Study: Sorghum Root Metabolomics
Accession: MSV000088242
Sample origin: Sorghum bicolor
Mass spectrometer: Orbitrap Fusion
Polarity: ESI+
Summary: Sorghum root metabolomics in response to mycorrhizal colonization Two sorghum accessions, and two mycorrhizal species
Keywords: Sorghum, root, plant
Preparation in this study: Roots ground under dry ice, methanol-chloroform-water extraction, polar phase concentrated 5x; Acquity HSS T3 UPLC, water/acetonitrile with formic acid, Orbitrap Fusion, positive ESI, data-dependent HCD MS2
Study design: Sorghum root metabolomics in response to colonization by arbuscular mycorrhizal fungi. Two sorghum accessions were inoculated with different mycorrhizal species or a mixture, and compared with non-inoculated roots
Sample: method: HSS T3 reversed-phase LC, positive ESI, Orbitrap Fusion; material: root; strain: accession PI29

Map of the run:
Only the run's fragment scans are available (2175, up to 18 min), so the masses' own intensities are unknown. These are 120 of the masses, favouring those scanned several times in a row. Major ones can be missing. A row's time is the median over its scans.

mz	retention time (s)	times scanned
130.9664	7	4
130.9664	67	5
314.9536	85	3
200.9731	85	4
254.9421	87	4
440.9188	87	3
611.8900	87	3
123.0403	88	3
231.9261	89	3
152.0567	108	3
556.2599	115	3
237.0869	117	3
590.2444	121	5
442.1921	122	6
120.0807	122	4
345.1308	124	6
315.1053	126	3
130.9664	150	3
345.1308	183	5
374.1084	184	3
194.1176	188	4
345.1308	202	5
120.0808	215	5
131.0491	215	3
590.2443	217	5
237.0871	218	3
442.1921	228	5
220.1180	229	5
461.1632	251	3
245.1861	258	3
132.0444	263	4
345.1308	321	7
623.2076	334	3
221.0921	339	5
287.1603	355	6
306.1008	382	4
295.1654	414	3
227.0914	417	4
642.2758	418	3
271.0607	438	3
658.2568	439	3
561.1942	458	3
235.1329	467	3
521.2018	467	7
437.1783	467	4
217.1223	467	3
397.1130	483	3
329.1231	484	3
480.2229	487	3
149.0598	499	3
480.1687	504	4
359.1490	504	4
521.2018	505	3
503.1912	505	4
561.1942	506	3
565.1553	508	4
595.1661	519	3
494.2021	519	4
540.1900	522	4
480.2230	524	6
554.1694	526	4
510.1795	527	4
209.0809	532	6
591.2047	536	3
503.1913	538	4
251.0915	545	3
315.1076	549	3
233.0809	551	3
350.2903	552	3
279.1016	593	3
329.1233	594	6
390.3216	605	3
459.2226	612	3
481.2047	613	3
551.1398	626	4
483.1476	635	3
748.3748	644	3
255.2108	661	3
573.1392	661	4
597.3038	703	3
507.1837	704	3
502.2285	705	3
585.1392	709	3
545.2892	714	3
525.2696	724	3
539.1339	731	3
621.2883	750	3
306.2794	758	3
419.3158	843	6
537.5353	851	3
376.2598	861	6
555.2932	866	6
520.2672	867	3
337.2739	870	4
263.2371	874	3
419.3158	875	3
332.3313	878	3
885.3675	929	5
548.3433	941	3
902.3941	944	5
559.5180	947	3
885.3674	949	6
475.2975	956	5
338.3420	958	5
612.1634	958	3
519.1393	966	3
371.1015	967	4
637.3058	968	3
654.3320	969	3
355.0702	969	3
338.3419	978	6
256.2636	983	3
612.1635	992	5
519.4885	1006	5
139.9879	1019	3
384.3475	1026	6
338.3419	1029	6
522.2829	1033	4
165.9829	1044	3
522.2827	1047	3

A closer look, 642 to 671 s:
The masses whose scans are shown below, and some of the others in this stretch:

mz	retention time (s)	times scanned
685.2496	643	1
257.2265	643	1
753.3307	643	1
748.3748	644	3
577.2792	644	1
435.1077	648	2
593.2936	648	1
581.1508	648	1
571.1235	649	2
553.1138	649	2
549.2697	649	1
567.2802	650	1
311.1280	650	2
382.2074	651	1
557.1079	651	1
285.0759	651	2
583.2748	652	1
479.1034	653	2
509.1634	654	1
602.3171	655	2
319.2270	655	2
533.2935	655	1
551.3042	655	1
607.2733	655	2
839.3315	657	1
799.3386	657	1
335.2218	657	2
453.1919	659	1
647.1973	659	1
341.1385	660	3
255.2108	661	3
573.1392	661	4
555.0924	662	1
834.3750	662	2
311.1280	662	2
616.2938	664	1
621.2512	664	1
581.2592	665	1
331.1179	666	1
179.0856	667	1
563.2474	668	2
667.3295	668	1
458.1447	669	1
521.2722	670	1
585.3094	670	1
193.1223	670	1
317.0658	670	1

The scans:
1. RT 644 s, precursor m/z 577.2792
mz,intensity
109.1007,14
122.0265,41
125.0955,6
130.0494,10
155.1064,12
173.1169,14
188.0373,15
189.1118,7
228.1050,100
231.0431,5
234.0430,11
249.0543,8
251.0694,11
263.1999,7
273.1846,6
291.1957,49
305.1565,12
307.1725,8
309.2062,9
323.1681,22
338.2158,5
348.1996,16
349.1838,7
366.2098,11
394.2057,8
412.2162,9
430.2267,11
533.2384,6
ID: Small ions: 173.1169 C9H17O3+, 155.1064 C9H15O2+, 130.0494 C5H8NO3+, 125.0955 C8H13O+, 109.1007 C8H13+. No confident formula. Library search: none.

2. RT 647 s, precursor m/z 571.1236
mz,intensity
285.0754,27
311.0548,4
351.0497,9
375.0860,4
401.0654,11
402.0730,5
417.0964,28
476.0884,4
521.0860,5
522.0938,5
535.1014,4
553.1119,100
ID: C31H23O11+; most likely C31H22O11 as [M+H]+. No structure assigned.
Peak formulas, by exact mass: 285.0754: C16H13O5+ | 351.0497: C19H11O7+ | 417.0964: C24H17O7+ | 521.0860: C30H17O9+ | 535.1014: C31H19O9+ loss of 2 H2O | 553.1119: C31H21O10+ loss of H2O

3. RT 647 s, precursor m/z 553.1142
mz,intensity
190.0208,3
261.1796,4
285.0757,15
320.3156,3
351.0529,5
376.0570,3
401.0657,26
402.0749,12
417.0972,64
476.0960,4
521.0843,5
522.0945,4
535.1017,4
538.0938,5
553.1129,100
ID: Best ion formula, uncertain: C31H21O10+. This ion alone may not settle the call.

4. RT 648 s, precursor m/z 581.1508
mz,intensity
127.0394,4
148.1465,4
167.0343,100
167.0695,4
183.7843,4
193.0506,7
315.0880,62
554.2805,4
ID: The ion is C26H29O15+. This scan alone may not settle the call.

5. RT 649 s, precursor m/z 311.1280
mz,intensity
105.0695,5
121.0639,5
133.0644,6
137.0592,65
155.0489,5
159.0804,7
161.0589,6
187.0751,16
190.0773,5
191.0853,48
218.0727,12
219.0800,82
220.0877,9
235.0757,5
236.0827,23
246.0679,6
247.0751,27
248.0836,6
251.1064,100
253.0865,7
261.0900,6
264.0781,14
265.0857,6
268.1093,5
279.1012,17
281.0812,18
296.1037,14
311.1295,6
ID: The ion is C19H19O4+.
Peak formulas, by exact mass: 105.0695: C8H9+ | 121.0639: C8H9O+ | 133.0644: C9H9O+ | 137.0592: C8H9O2+ | 155.0489: C11H7O+ | 159.0804: C11H11O+ | 161.0589: C10H9O2+ | 187.0751: C12H11O2+ | 191.0853: C15H11+ | 218.0727: C16H10O+• | 219.0800: C16H11O+ loss of C3H8O3 | 236.0827: C16H12O2+• | 247.0751: C17H11O2+ | 251.1064: C17H15O2+ loss of C2H4O2 | 261.0900: C18H13O2+ | 264.0781: C17H12O3+• | 265.0857: C17H13O3+ loss of C2H6O | 279.1012: C18H15O3+ loss of CH4O | 296.1037: C18H16O4+• | 311.1295: C19H19O4+ precursor

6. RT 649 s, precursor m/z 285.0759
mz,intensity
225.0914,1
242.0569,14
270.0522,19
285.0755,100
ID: [M+H]+ of C16H12O5; a weak lead is Acacetin, COc1ccc(-c2cc(=O)c3c(O)cc(O)cc3o2)cc1 or something close to it.
Candidates for C16H12O5 [M+H]+, with the chance of each: Acacetin, COc1ccc(-c2cc(=O)c3c(O)cc(O)cc3o2)cc1, p=0.21 | Genkwanin, COc1cc(O)c2c(=O)cc(-c3ccc(O)cc3)oc2c1, p=0.08 | other, p=0.71
Peak formulas, by exact mass: 242.0569: C14H10O4+• | 270.0522: C15H10O5+• | 285.0755: C16H13O5+ precursor

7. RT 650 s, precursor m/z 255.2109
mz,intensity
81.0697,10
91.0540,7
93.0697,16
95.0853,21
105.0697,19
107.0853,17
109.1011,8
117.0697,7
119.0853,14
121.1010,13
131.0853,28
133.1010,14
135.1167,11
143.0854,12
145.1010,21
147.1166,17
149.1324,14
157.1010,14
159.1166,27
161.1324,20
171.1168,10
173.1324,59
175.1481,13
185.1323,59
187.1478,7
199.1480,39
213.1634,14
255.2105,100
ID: The ion is C19H27+.
Peak formulas, by exact mass: 81.0697: C6H9+ | 91.0540: C7H7+ | 93.0697: C7H9+ | 95.0853: C7H11+ | 105.0697: C8H9+ | 107.0853: C8H11+ | 109.1011: C8H13+ | 117.0697: C9H9+ | 119.0853: C9H11+ | 121.1010: C9H13+ | 131.0853: C10H11+ | 133.1010: C10H13+ | 135.1167: C10H15+ | 143.0854: C11H11+ | 145.1010: C11H13+ | 147.1166: C11H15+ | 149.1324: C11H17+ | 157.1010: C12H13+ loss of C7H14 | 159.1166: C12H15+ loss of C7H12 | 161.1324: C12H17+ loss of C7H10 | 171.1168: C13H15+ loss of C6H12 | 173.1324: C13H17+ loss of C6H10 | 175.1481: C13H19+ loss of C6H8 | 185.1323: C14H17+ loss of C5H10 | 187.1478: C14H19+ loss of C5H8 | 199.1480: C15H19+ loss of C4H8 | 213.1634: C16H21+ loss of C3H6 | 255.2105: C19H27+ precursor

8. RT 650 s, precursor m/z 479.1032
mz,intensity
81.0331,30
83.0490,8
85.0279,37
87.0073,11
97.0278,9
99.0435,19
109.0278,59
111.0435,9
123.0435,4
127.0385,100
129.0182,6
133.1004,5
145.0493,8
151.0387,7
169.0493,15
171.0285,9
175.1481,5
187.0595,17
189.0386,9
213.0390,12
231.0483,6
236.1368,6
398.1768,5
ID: Best ion formula, uncertain: C18H23O15+.
Peak formulas, by exact mass: 81.0331: C5H5O+ | 83.0490: C5H7O+ | 85.0279: C4H5O2+ | 87.0073: C3H3O3+ | 97.0278: C5H5O2+ | 99.0435: C5H7O2+ | 109.0278: C6H5O2+ | 111.0435: C6H7O2+ | 123.0435: C7H7O2+ | 127.0385: C6H7O3+ | 129.0182: C5H5O4+ | 133.1004: C10H13+ | 145.0493: C6H9O4+ | 151.0387: C8H7O3+ | 169.0493: C8H9O4+ | 171.0285: C7H7O5+ | 187.0595: C8H11O5+ | 189.0386: C7H9O6+ | 213.0390: C9H9O6+ | 231.0483: C9H11O7+

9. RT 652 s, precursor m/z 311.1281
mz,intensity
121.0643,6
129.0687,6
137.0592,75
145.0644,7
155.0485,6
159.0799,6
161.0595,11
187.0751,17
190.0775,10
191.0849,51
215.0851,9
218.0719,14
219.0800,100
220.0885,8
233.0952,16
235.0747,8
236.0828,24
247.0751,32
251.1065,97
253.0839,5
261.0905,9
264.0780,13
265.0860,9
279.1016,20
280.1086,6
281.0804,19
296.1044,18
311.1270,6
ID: The ion is C19H19O4+.
Peak formulas, by exact mass: 121.0643: C8H9O+ | 129.0687: C10H9+ | 137.0592: C8H9O2+ | 145.0644: C10H9O+ | 155.0485: C11H7O+ | 159.0799: C11H11O+ | 161.0595: C10H9O2+ | 187.0751: C12H11O2+ | 191.0849: C15H11+ | 215.0851: C17H11+ | 218.0719: C16H10O+• | 219.0800: C16H11O+ loss of C3H8O3 | 233.0952: C17H13O+ loss of C2H6O3 | 235.0747: C16H11O2+ loss of C3H8O2 | 236.0828: C16H12O2+• | 247.0751: C17H11O2+ | 251.1065: C17H15O2+ loss of C2H4O2 | 261.0905: C18H13O2+ | 264.0780: C17H12O3+• | 265.0860: C17H13O3+ loss of C2H6O | 279.1016: C18H15O3+ loss of CH4O | 281.0804: C17H13O4+ loss of C2H6 | 311.1270: C19H19O4+ precursor

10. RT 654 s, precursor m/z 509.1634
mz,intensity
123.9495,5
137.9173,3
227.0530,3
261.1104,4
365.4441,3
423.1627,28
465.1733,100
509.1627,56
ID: C22H30NaO12+; most likely C22H30O12 as [M+Na]+. No structure assigned.

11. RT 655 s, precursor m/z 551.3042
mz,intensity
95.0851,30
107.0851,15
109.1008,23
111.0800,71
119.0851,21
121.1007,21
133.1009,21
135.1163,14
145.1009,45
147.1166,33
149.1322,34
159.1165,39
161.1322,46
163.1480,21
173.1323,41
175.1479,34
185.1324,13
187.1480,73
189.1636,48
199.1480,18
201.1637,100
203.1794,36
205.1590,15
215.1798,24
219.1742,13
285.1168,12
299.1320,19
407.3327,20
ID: Best ion formula, uncertain: C30H47O7S+.
Peak formulas, by exact mass: 95.0851: C7H11+ | 107.0851: C8H11+ | 109.1008: C8H13+ | 111.0800: C7H11O+ | 119.0851: C9H11+ | 121.1007: C9H13+ | 133.1009: C10H13+ | 135.1163: C10H15+ | 145.1009: C11H13+ | 147.1166: C11H15+ | 149.1322: C11H17+ | 159.1165: C12H15+ | 161.1322: C12H17+ | 163.1480: C12H19+ | 173.1323: C13H17+ | 175.1479: C13H19+ | 185.1324: C14H17+ | 187.1480: C14H19+ | 189.1636: C14H21+ | 199.1480: C15H19+ | 201.1637: C15H21+ | 203.1794: C15H23+ | 205.1590: C14H21O+ | 219.1742: C15H23O+

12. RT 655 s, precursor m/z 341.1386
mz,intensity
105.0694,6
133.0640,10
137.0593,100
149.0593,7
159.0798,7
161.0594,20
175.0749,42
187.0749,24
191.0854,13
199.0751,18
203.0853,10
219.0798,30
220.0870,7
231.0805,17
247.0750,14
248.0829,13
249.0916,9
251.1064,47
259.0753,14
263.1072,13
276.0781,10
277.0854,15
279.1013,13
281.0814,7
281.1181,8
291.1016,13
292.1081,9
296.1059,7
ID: The ion is C20H21O5+.
Peak formulas, by exact mass: 105.0694: C8H9+ | 133.0640: C9H9O+ | 137.0593: C8H9O2+ | 149.0593: C9H9O2+ | 159.0798: C11H11O+ | 161.0594: C10H9O2+ | 175.0749: C11H11O2+ | 187.0749: C12H11O2+ | 191.0854: C15H11+ | 199.0751: C13H11O2+ | 203.0853: C16H11+ | 219.0798: C16H11O+ | 231.0805: C17H11O+ | 247.0750: C17H11O2+ | 248.0829: C17H12O2+• | 251.1064: C17H15O2+ loss of C3H6O3 | 259.0753: C18H11O2+ | 276.0781: C18H12O3+• | 277.0854: C18H13O3+ | 279.1013: C18H15O3+ loss of C2H6O2

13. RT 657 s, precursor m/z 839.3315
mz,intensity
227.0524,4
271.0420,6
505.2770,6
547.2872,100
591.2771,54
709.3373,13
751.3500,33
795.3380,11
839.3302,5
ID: C38H56NaO19+; most likely C38H56O19 as [M+Na]+. No structure assigned. Class: Prenol lipids. This ion alone may not settle the call.
Peak formulas, by exact mass: 227.0524: C8H12NaO6+ | 271.0420: C9H12NaO8+ | 505.2770: C28H41O8+ | 709.3373: C34H54NaO14+ | 795.3380: C37H56NaO17+ loss of CO2 | 839.3302: C38H56NaO19+ precursor

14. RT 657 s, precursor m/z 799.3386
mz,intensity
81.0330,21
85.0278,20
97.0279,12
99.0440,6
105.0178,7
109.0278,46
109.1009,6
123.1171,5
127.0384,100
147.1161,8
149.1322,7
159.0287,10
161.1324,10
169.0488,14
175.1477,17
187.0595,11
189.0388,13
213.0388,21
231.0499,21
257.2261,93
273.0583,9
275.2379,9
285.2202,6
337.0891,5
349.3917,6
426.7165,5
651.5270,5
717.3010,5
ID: Best ion formula, uncertain: C38H55O18+.
Peak formulas, by exact mass: 81.0330: C5H5O+ | 85.0278: C4H5O2+ | 97.0279: C5H5O2+ | 99.0440: C5H7O2+ | 105.0178: C3H5O4+ | 109.0278: C6H5O2+ | 109.1009: C8H13+ | 123.1171: C9H15+ | 127.0384: C6H7O3+ | 147.1161: C11H15+ | 149.1322: C11H17+ | 159.0287: C6H7O5+ | 161.1324: C12H17+ | 169.0488: C8H9O4+ | 175.1477: C13H19+ | 187.0595: C8H11O5+ | 189.0388: C7H9O6+ | 213.0388: C9H9O6+ | 231.0499: C9H11O7+ | 257.2261: C19H29+ | 285.2202: C20H29O+

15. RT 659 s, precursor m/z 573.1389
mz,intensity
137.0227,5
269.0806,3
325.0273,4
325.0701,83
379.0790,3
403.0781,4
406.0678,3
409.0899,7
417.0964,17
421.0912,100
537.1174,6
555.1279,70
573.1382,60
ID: Best ion formula, uncertain: C31H25O11+.
Peak formulas, by exact mass: 137.0227: C7H5O3+ | 325.0701: C18H13O6+ | 409.0899: C22H17O8+ | 417.0964: C24H17O7+ | 421.0912: C23H17O8+ | 537.1174: C31H21O9+ loss of 2 H2O | 555.1279: C31H23O10+ loss of H2O | 573.1382: C31H25O11+ precursor

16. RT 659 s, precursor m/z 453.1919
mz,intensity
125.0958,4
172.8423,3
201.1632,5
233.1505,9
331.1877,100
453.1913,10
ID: Formula candidates: C21H34NaO7S+ 0.44. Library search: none.

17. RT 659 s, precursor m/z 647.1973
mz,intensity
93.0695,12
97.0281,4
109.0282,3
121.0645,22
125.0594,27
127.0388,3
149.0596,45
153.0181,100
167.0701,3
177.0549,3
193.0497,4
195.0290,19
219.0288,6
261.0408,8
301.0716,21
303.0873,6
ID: Best ion formula, uncertain: C31H35O15+.
Peak formulas, by exact mass: 93.0695: C7H9+ | 121.0645: C8H9O+ | 125.0594: C7H9O2+ | 149.0596: C9H9O2+ | 153.0181: C7H5O4+ | 193.0497: C10H9O4+ | 195.0290: C9H7O5+ | 219.0288: C11H7O5+

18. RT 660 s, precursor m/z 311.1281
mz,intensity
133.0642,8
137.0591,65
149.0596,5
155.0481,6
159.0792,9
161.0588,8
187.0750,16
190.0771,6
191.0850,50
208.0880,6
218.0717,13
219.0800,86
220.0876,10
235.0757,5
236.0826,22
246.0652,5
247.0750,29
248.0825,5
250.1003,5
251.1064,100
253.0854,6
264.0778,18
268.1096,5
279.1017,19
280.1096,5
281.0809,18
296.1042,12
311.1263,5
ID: The ion is C19H19O4+.
Peak formulas, by exact mass: 133.0642: C9H9O+ | 137.0591: C8H9O2+ | 149.0596: C9H9O2+ | 155.0481: C11H7O+ | 159.0792: C11H11O+ | 161.0588: C10H9O2+ | 187.0750: C12H11O2+ | 191.0850: C15H11+ | 218.0717: C16H10O+• | 219.0800: C16H11O+ loss of C3H8O3 | 236.0826: C16H12O2+• | 247.0750: C17H11O2+ | 251.1064: C17H15O2+ loss of C2H4O2 | 253.0854: C16H13O3+ loss of C3H6O | 264.0778: C17H12O3+• | 296.1042: C18H16O4+• | 311.1263: C19H19O4+ precursor

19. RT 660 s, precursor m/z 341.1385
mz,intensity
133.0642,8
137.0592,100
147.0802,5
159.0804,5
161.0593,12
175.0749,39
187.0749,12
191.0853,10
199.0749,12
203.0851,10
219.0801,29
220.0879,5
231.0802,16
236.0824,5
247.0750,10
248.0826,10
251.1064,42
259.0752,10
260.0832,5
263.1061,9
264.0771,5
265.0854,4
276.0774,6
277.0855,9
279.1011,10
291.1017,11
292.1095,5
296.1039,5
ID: The ion is C20H21O5+.
Peak formulas, by exact mass: 133.0642: C9H9O+ | 137.0592: C8H9O2+ | 147.0802: C10H11O+ | 159.0804: C11H11O+ | 161.0593: C10H9O2+ | 175.0749: C11H11O2+ | 187.0749: C12H11O2+ | 191.0853: C15H11+ | 199.0749: C13H11O2+ | 203.0851: C16H11+ | 219.0801: C16H11O+ | 231.0802: C17H11O+ | 247.0750: C17H11O2+ | 251.1064: C17H15O2+ loss of C3H6O3 | 259.0752: C18H11O2+ | 263.1061: C18H15O2+ loss of C2H6O3 | 265.0854: C17H13O3+ loss of C3H8O2 | 277.0855: C18H13O3+ | 279.1011: C18H15O3+ loss of C2H6O2

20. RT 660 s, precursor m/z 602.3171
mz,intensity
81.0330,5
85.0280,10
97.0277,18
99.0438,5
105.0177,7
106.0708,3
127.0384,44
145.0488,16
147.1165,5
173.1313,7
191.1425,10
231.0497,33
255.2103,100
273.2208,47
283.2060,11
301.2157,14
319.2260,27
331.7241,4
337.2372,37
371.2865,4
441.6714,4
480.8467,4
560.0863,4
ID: C29H48NO12+; most likely C29H44O12 as [M+NH4]+. No structure assigned.
Peak formulas, by exact mass: 81.0330: C5H5O+ | 85.0280: C4H5O2+ | 97.0277: C5H5O2+ | 99.0438: C5H7O2+ | 105.0177: C3H5O4+ | 127.0384: C6H7O3+ | 145.0488: C6H9O4+ | 147.1165: C11H15+ | 173.1313: C13H17+ | 191.1425: C13H19O+ | 231.0497: C9H11O7+ | 255.2103: C19H27+ | 273.2208: C19H29O+ | 301.2157: C20H29O2+ | 319.2260: C20H31O3+

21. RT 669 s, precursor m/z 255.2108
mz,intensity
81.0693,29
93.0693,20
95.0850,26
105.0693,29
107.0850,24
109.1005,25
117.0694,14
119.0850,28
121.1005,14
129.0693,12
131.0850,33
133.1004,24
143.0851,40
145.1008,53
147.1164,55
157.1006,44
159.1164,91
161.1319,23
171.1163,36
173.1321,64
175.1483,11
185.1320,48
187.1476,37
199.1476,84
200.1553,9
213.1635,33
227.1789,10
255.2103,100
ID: The ion is C19H27+. Class: Steroids and steroid derivatives.
Peak formulas, by exact mass: 81.0693: C6H9+ | 93.0693: C7H9+ | 95.0850: C7H11+ | 105.0693: C8H9+ | 107.0850: C8H11+ | 109.1005: C8H13+ | 117.0694: C9H9+ | 119.0850: C9H11+ | 121.1005: C9H13+ | 129.0693: C10H9+ | 131.0850: C10H11+ | 133.1004: C10H13+ | 143.0851: C11H11+ | 145.1008: C11H13+ | 147.1164: C11H15+ | 157.1006: C12H13+ loss of C7H14 | 159.1164: C12H15+ loss of C7H12 | 161.1319: C12H17+ loss of C7H10 | 171.1163: C13H15+ loss of C6H12 | 173.1321: C13H17+ loss of C6H10 | 175.1483: C13H19+ loss of C6H8 | 185.1320: C14H17+ loss of C5H10 | 187.1476: C14H19+ loss of C5H8 | 199.1476: C15H19+ loss of C4H8 | 200.1553: C15H20+• | 213.1635: C16H21+ loss of C3H6 | 227.1789: C17H23+ loss of C2H4 | 255.2103: C19H27+ precursor

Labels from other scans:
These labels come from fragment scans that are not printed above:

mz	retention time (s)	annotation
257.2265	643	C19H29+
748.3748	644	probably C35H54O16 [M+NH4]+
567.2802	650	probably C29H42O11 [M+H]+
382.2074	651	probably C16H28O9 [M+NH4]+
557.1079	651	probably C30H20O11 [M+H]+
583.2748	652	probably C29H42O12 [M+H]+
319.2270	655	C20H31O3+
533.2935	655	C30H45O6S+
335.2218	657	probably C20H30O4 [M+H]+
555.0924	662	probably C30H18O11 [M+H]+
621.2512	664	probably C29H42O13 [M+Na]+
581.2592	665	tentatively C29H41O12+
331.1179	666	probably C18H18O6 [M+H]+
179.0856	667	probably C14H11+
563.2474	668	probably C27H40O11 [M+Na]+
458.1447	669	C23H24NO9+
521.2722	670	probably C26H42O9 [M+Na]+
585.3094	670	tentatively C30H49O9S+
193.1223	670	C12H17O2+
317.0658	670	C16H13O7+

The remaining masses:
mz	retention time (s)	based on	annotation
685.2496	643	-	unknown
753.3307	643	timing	probably [M+Na]+ of the molecule that gives 748.3748 (C35H54O16)
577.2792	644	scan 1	unknown
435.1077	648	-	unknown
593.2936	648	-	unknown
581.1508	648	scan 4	probably C26H29O15+
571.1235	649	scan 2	probably C31H22O11 [M+H]+
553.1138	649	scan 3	tentatively C31H21O10+
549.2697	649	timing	probably [M+H-H2O]+ of the molecule that gives 567.2802 (C29H42O11)
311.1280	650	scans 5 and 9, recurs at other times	C19H19O4+ (perhaps background, or a peak's tail)
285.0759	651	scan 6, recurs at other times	tentatively Acacetin or an isomer, C16H12O5 [M+H]+ (perhaps background, or a peak's tail)
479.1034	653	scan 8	tentatively C18H23O15+
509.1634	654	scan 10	probably C22H30O12 [M+Na]+
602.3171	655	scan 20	probably C29H44O12 [M+NH4]+
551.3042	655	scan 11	tentatively C30H47O7S+
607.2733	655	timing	probably [M+Na]+ of the molecule that gives 602.3171 (C29H44O12)
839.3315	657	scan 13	probably C38H56O19 [M+Na]+
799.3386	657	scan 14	tentatively C38H55O18+
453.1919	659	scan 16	unknown
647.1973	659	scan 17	tentatively C31H35O15+
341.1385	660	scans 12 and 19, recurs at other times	C20H21O5+ (perhaps background, or a peak's tail)
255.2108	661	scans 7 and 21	C19H27+
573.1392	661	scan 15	tentatively C31H25O11+
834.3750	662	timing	probably [M+NH4]+ of the molecule that gives 839.3315 (C38H56O19)
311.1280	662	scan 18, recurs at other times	C19H19O4+ (perhaps background, or a peak's tail)
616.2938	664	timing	probably [M+NH4]+ of the molecule that gives 621.2512 (C29H42O13)
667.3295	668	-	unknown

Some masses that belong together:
- At 644 s, 2 masses probably come from one molecule, C35H54O16: 748.3748 [M+NH4]+ and 753.3307 [M+Na]+.
- At 650 s, 2 masses probably come from one molecule, C29H42O11: 567.2802 [M+H]+ and 549.2697 [M+H-H2O]+.
- At 655 s, 2 masses probably come from one molecule, C29H44O12: 602.3171 [M+NH4]+ and 607.2733 [M+Na]+.
- At 657 s, 2 masses probably come from one molecule, C38H56O19: 839.3315 [M+Na]+ and 834.3750 [M+NH4]+.
- At 664 s, 2 masses probably come from one molecule, C29H42O13: 621.2512 [M+Na]+ and 616.2938 [M+NH4]+.